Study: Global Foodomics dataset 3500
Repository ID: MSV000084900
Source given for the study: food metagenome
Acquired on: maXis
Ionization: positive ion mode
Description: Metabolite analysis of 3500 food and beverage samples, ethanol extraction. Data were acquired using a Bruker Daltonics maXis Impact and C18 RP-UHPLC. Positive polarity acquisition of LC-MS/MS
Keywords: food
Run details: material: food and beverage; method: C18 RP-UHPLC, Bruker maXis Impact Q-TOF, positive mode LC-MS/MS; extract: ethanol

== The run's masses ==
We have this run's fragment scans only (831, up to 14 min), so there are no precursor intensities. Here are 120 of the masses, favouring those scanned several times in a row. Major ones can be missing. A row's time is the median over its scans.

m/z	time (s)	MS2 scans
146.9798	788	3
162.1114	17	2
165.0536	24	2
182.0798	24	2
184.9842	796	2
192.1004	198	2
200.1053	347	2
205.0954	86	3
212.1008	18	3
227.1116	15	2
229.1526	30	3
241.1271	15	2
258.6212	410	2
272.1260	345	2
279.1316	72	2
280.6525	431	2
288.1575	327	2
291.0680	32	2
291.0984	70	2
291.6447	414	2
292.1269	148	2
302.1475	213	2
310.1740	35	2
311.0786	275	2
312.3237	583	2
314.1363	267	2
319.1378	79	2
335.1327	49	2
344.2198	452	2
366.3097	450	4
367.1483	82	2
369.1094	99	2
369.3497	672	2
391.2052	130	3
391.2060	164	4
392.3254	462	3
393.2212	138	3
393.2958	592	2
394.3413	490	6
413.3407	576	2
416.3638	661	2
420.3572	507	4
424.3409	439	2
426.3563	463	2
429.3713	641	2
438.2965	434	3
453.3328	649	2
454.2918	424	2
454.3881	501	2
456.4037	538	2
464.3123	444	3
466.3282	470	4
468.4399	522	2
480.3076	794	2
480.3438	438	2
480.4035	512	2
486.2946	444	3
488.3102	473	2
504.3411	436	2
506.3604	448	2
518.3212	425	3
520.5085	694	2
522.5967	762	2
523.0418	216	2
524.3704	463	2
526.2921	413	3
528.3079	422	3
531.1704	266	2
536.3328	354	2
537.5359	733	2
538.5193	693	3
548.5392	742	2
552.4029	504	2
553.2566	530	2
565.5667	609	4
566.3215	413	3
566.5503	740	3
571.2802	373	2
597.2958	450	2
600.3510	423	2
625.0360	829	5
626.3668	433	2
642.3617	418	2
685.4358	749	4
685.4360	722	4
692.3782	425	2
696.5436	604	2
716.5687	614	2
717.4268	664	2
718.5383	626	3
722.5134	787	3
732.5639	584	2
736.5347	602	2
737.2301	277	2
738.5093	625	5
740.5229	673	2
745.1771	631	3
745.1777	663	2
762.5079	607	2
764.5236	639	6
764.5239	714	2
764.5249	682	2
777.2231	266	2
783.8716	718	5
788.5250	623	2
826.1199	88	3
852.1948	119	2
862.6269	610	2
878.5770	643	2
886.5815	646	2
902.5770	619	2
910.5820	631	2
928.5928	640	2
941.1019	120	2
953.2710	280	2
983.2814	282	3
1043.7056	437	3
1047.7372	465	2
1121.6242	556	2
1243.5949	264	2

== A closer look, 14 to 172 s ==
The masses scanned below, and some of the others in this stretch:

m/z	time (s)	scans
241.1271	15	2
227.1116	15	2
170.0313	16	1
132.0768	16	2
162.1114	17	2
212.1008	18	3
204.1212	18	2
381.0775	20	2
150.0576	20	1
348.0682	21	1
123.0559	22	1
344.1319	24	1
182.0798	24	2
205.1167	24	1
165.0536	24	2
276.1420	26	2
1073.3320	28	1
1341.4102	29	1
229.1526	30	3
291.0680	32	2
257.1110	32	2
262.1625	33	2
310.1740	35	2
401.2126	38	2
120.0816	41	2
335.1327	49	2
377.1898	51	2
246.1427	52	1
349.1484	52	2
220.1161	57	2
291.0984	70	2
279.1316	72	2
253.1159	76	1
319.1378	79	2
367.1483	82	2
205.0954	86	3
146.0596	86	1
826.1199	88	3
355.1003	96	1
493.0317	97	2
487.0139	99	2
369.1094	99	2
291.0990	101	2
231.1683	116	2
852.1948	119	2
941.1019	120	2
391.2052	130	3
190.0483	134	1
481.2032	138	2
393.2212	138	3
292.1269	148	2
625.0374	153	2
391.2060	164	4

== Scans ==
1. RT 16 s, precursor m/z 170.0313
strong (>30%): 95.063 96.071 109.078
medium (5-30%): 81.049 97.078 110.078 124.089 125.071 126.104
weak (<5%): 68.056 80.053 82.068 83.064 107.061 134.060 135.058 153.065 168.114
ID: Tentative composition C4H9KN3O2+. This ion alone may not settle the call. Some main peaks are unassigned, so the spectrum may be mixed.

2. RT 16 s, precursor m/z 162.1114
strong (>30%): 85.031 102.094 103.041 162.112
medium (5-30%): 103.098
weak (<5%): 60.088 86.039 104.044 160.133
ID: The ion is C7H16NO3+. A better scan would help confirm this. Some main peaks are unassigned, so the spectrum may be mixed.

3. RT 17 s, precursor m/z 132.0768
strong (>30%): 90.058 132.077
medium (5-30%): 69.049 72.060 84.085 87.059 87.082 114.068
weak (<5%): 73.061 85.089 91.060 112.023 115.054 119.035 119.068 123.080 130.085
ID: The ion is C4H10N3O2+. A better scan would help confirm this. Some main peaks are unassigned, so the spectrum may be mixed.

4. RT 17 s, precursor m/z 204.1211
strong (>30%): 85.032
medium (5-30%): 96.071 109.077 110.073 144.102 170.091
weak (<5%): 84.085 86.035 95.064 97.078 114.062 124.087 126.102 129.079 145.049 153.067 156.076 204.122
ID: The ion is C9H18NO4+. Some main peaks are unassigned, so the spectrum may be mixed.

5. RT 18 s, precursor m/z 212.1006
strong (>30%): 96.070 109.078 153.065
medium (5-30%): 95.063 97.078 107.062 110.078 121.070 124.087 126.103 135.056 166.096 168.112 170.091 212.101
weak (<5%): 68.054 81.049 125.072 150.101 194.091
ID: [M+H]+ of C9H13N3O3, probably N-Acetyl-3-methylhistidine, CC(=O)NC(Cc1cncn1C)C(=O)O. Estimated probability 0.78. Class: Carboxylic acids and derivatives.
Candidates for C9H13N3O3 [M+H]+, with the chance of each: N-Acetyl-3-methylhistidine, CC(=O)NC(Cc1cncn1C)C(=O)O 0.78 | N-Acetyl-1-methyl-histidine, CC(=O)NC(Cc1cn(C)cn1)C(=O)O 0.03 | not listed 0.19

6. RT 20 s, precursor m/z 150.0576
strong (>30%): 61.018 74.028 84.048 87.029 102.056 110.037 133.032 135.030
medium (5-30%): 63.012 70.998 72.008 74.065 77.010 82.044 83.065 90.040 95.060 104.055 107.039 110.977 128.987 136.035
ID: Tentative composition C5H12NO2S+. Some main peaks are unassigned, so the spectrum may be mixed.

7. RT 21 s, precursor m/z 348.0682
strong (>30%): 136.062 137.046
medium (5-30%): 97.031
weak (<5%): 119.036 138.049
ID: [M+H]+ of C10H14N5O7P, probably adenosine 5'-monophosphate, Nc1ncnc2c1ncn2C1OC(COP(=O)(O)O)C(O)C1O. Estimated probability 0.80. Class: Purine nucleotides.
Candidates for C10H14N5O7P [M+H]+, with the chance of each: adenosine 5'-monophosphate, Nc1ncnc2c1ncn2C1OC(COP(=O)(O)O)C(O)C1O 0.80 | 3'-AMP, Nc1ncnc2c1ncn2C1OC(CO)C(OP(=O)(O)O)C1O 0.03 | not listed 0.17

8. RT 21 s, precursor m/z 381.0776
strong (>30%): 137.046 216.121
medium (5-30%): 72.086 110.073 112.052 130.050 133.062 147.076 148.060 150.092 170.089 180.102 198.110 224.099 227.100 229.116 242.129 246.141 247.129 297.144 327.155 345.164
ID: Tentative composition C15H18NaO10+. A better scan would help confirm this. Some main peaks are unassigned, so the spectrum may be mixed.

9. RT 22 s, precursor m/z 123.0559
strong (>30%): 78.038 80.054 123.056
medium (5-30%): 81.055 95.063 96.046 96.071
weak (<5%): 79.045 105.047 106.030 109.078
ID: The ion is C6H7N2O+. A better scan would help confirm this. Some main peaks are unassigned, so the spectrum may be mixed.

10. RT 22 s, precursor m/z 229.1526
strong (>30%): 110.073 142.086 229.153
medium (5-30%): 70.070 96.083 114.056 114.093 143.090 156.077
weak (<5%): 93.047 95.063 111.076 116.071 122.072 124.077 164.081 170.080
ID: [M]+ of C11H21N2O3, probably Tmap, CC(C(=O)N1CCCC1C(=O)[O-])[N+](C)(C)C. Estimated probability 0.77.
Candidates for C11H20N2O3 [M]+, with the chance of each: Tmap, CC(C(=O)N1CCCC1C(=O)[O-])[N+](C)(C)C 0.77 | not listed 0.23

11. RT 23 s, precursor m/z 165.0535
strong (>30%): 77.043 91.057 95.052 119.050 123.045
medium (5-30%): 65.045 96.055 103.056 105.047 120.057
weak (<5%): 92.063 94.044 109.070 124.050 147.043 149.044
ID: Tentative composition C9H9O3+. This ion alone may not settle the call. Some main peaks are unassigned, so the spectrum may be mixed.

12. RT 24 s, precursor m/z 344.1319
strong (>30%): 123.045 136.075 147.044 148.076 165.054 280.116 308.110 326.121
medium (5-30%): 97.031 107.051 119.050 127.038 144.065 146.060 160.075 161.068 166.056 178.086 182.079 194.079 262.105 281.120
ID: [M+H]+ of C15H21NO8; probably N-Fructosyl tyrosine, O=C(O)C(Cc1ccc(O)cc1)NCC1(O)OC(CO)C(O)C1O or a near isomer. Estimated probability 0.81. Class: Carboxylic acids and derivatives.
Candidates for C15H21NO8 [M+H]+, with the chance of each: N-(1-deoxy-fructopyranos-1-yl)-tyrosine betaine, O=C(O)C(Cc1ccc(O)cc1)NCC1(O)OCC(O)C(O)C1O 0.16 | N-Fructosyl tyrosine, O=C(O)C(Cc1ccc(O)cc1)NCC1(O)OC(CO)C(O)C1O 0.16 | O=C(O)C(Cc1ccc(O)cc1)NCC(=O)C(O)C(O)C(O)CO 0.04 | not listed 0.64

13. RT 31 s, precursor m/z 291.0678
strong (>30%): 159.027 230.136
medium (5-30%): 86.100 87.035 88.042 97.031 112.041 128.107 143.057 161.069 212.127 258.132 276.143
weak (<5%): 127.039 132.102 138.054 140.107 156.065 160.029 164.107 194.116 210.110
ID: [M+Na]+ of C10H12N4O5, probably Inosine, O=c1nc[nH]c2c1ncn2C1OC(CO)C(O)C1O. Some main peaks are unassigned, so the spectrum may be mixed.

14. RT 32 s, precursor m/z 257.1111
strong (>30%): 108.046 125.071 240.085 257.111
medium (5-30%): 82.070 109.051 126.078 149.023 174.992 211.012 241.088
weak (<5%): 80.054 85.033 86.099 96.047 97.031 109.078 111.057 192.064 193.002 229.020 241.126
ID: Tentatively 1-(beta-Ribofuranosyl)-1,4-dihydronicotinamide, NC(=O)C1=CN(C2OC(CO)C(O)C2O)C=CC1 (C11H16N2O5, [M+H]+). Estimated probability 0.55.
Candidates for C11H16N2O5 [M+H]+, with the chance of each: 1-(beta-Ribofuranosyl)-1,4-dihydronicotinamide, NC(=O)C1=CN(C2OC(CO)C(O)C2O)C=CC1 0.55 | NC(=O)C1=CN(C2(O)COC(CO)C2O)C=CC1 0.03 | not listed 0.42

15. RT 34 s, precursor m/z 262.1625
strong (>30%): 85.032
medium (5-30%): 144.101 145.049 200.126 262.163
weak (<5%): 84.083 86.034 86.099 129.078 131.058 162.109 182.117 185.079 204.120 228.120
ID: Tentative composition C12H24NO5+. A better scan would help confirm this. Some main peaks are unassigned, so the spectrum may be mixed.

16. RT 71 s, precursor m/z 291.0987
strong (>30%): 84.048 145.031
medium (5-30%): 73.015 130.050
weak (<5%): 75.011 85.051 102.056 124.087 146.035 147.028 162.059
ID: [M+H]+ of C11H18N2O5S, probably Glutamyl-S-allylcysteine, C=CCSCC(NC(=O)CCC(N)C(=O)O)C(=O)O. Estimated probability 0.83. Class: Carboxylic acids and derivatives.
Candidates for C11H18N2O5S [M+H]+, with the chance of each: Glutamyl-S-allylcysteine, C=CCSCC(NC(=O)CCC(N)C(=O)O)C(=O)O 0.83 | not listed 0.17

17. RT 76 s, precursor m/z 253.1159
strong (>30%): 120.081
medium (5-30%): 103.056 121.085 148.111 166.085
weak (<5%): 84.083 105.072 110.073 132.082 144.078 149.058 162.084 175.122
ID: Tentatively Ser-phe, NC(CO)C(=O)NC(Cc1ccccc1)C(=O)O or a related isomer (C12H16N2O4, [M+H]+). Estimated probability 0.67. Class: Carboxylic acids and derivatives.
Candidates for C12H16N2O4 [M+H]+, with the chance of each: Ser-phe, NC(CO)C(=O)NC(Cc1ccccc1)C(=O)O 0.39 | H-Phe-Ser-OH, NC(Cc1ccccc1)C(=O)NC(CO)C(=O)O 0.03 | not listed 0.58

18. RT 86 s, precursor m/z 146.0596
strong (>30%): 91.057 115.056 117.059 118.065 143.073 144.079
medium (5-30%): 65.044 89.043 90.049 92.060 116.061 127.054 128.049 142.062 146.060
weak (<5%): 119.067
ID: The ion is C9H8NO+. May be an in-source fragment. Some main peaks are unassigned, so the spectrum may be mixed.

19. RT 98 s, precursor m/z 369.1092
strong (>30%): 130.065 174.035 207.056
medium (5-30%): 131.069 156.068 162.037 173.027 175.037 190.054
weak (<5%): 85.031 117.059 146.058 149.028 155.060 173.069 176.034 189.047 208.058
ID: [M+H]+ of C16H20N2O6S, probably 3-Indolylmethyldesulfoglucosinolate, OCC1OC(SC(Cc2c[nH]c3ccccc23)=NO)C(O)C(O)C1O. Estimated probability 0.76.
Candidates for C16H20N2O6S [M+H]+, with the chance of each: 3-Indolylmethyldesulfoglucosinolate, OCC1OC(SC(Cc2c[nH]c3ccccc23)=NO)C(O)C(O)C1O 0.76 | not listed 0.24

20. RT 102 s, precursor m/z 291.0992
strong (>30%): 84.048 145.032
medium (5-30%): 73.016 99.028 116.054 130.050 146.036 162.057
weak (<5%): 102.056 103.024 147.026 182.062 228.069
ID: Tentatively CC=CSCC(NC(=O)CCC(N)C(=O)O)C(=O)O (C11H18N2O5S, [M+H]+). Estimated probability 0.63. Class: Carboxylic acids and derivatives.
Candidates for C11H18N2O5S [M+H]+, with the chance of each: CC=CSCC(NC(=O)CCC(N)C(=O)O)C(=O)O 0.63 | not listed 0.37

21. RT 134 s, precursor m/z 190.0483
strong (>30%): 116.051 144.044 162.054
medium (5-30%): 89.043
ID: Tentatively Kynurenic acid, O=C(O)c1cc(=O)c2ccccc2[nH]1 or a related isomer (C10H7NO3, [M+H]+). Estimated probability 0.53. Class: Quinolines and derivatives.
Candidates for C10H7NO3 [M+H]+, with the chance of each: Kynurenic acid, O=C(O)c1cc(=O)c2ccccc2[nH]1 0.39 | 8-hydroxy-2-quinolinecarboxylic acid, O=C(O)c1ccc2cccc(O)c2n1 0.05 | not listed 0.56

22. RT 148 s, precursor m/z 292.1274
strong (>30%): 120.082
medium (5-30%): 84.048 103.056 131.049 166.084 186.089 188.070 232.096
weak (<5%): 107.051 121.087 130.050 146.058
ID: Tentative formulas, best first: C14H18N3O4+, score 0.53. If right, neutral C14H17N3O4, [M+H]+.

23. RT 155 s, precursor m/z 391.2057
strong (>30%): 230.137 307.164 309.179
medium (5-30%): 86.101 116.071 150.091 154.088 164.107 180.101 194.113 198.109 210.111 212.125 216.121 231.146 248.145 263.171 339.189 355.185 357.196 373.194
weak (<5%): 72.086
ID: C17H31N2O8+; most likely C17H30N2O8 as [M+H]+. No structure assigned. Estimated probability 0.97. Class: Carboxylic acids and derivatives.
Candidates for C17H30N2O8 [M+H]+, with the chance of each: CC(C)CC(NCC(=O)C(O)C(O)C(O)CO)C(=O)N1CCCC1C(=O)O (in silico) 0.12 | CCC(C)C(NCC(=O)C(O)C(O)C(O)CO)C(=O)N1CCCC1C(=O)O (in silico) 0.04 | not listed 0.84

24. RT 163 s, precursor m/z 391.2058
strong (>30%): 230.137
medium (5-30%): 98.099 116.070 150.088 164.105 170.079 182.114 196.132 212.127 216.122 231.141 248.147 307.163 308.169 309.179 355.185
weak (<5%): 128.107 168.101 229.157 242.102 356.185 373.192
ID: C17H31N2O8+; most likely C17H30N2O8 as [M+H]+. No structure assigned. Estimated probability 0.93. Class: Carboxylic acids and derivatives.
Candidates for C17H30N2O8 [M+H]+, with the chance of each: CC(C)CC(NCC(=O)C(O)C(O)C(O)CO)C(=O)N1CCCC1C(=O)O (in silico) 0.17 | CCC(C)C(NCC(=O)C(O)C(O)C(O)CO)C(=O)N1CCCC1C(=O)O (in silico) 0.03 | not listed 0.80

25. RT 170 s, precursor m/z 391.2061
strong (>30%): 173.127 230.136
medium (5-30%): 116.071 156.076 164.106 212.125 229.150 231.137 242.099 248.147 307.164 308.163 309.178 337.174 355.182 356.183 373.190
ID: C17H31N2O8+; most likely C17H30N2O8 as [M+H]+. No structure assigned. Estimated probability 0.92. Class: Carboxylic acids and derivatives.
Candidates for C17H30N2O8 [M+H]+, with the chance of each: CC(C)CC(NCC(=O)C(O)C(O)C(O)CO)C(=O)N1CCCC1C(=O)O (in silico) 0.17 | CCC(C)C(NCC(=O)C(O)C(O)C(O)CO)C(=O)N1CCCC1C(=O)O (in silico) 0.03 | not listed 0.80

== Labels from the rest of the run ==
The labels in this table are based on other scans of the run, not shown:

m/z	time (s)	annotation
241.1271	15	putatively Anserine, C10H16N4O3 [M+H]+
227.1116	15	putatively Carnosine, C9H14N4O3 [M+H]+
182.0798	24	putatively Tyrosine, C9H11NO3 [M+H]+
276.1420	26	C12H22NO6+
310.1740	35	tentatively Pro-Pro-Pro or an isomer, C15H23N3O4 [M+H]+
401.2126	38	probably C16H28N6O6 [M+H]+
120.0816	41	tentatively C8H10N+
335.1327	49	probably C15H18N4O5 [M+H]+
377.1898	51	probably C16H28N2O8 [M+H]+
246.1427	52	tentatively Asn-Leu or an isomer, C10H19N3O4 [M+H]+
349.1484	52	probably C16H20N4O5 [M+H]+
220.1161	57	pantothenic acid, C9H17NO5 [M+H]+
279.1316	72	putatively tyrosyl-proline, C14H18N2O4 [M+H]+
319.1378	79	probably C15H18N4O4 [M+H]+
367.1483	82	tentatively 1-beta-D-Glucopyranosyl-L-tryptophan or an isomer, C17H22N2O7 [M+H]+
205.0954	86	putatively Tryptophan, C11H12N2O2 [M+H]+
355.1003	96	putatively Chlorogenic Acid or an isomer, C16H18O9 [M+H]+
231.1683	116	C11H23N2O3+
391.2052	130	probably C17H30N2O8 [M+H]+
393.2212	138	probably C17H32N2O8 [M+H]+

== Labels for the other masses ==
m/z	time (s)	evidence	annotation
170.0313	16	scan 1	tentatively C4H9KN3O2+ (the spectrum may be mixed)
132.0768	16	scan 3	probably C4H10N3O2+ (the spectrum may be mixed)
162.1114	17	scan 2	probably C7H16NO3+ (the spectrum may be mixed)
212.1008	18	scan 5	likely N-Acetyl-3-methylhistidine, C9H13N3O3 [M+H]+
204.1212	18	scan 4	probably C9H18NO4+ (the spectrum may be mixed)
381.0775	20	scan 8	tentatively C15H18NaO10+ (the spectrum may be mixed)
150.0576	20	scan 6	tentatively C5H12NO2S+ (the spectrum may be mixed)
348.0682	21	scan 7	likely adenosine 5'-monophosphate, C10H14N5O7P [M+H]+
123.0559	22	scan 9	probably C6H7N2O+ (the spectrum may be mixed)
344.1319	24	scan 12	likely N-Fructosyl tyrosine or an isomer, C15H21NO8 [M+H]+
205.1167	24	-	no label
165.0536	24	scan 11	tentatively C9H9O3+ (the spectrum may be mixed)
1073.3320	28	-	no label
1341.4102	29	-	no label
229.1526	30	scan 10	likely Tmap, C11H21N2O3 [M]+
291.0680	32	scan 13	likely Inosine, C10H12N4O5 [M+Na]+ (the spectrum may be mixed)
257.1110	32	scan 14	tentatively 1-(beta-Ribofuranosyl)-1,4-dihydronicotinamide, C11H16N2O5 [M+H]+
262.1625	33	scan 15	tentatively C12H24NO5+ (the spectrum may be mixed)
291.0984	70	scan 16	likely Glutamyl-S-allylcysteine, C11H18N2O5S [M+H]+
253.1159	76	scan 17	tentatively Ser-phe or an isomer, C12H16N2O4 [M+H]+
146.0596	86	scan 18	probably C9H8NO+ (the spectrum may be mixed)
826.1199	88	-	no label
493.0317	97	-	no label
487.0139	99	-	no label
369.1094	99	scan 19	likely 3-Indolylmethyldesulfoglucosinolate, C16H20N2O6S [M+H]+
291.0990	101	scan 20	tentatively CC=CSCC(NC(=O)CCC(N)C(=O)O)C(=O)O, C11H18N2O5S [M+H]+
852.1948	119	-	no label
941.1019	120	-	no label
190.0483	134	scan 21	tentatively Kynurenic acid or an isomer, C10H7NO3 [M+H]+
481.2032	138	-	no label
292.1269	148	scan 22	no label
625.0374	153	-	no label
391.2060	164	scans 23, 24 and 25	probably C17H30N2O8 [M+H]+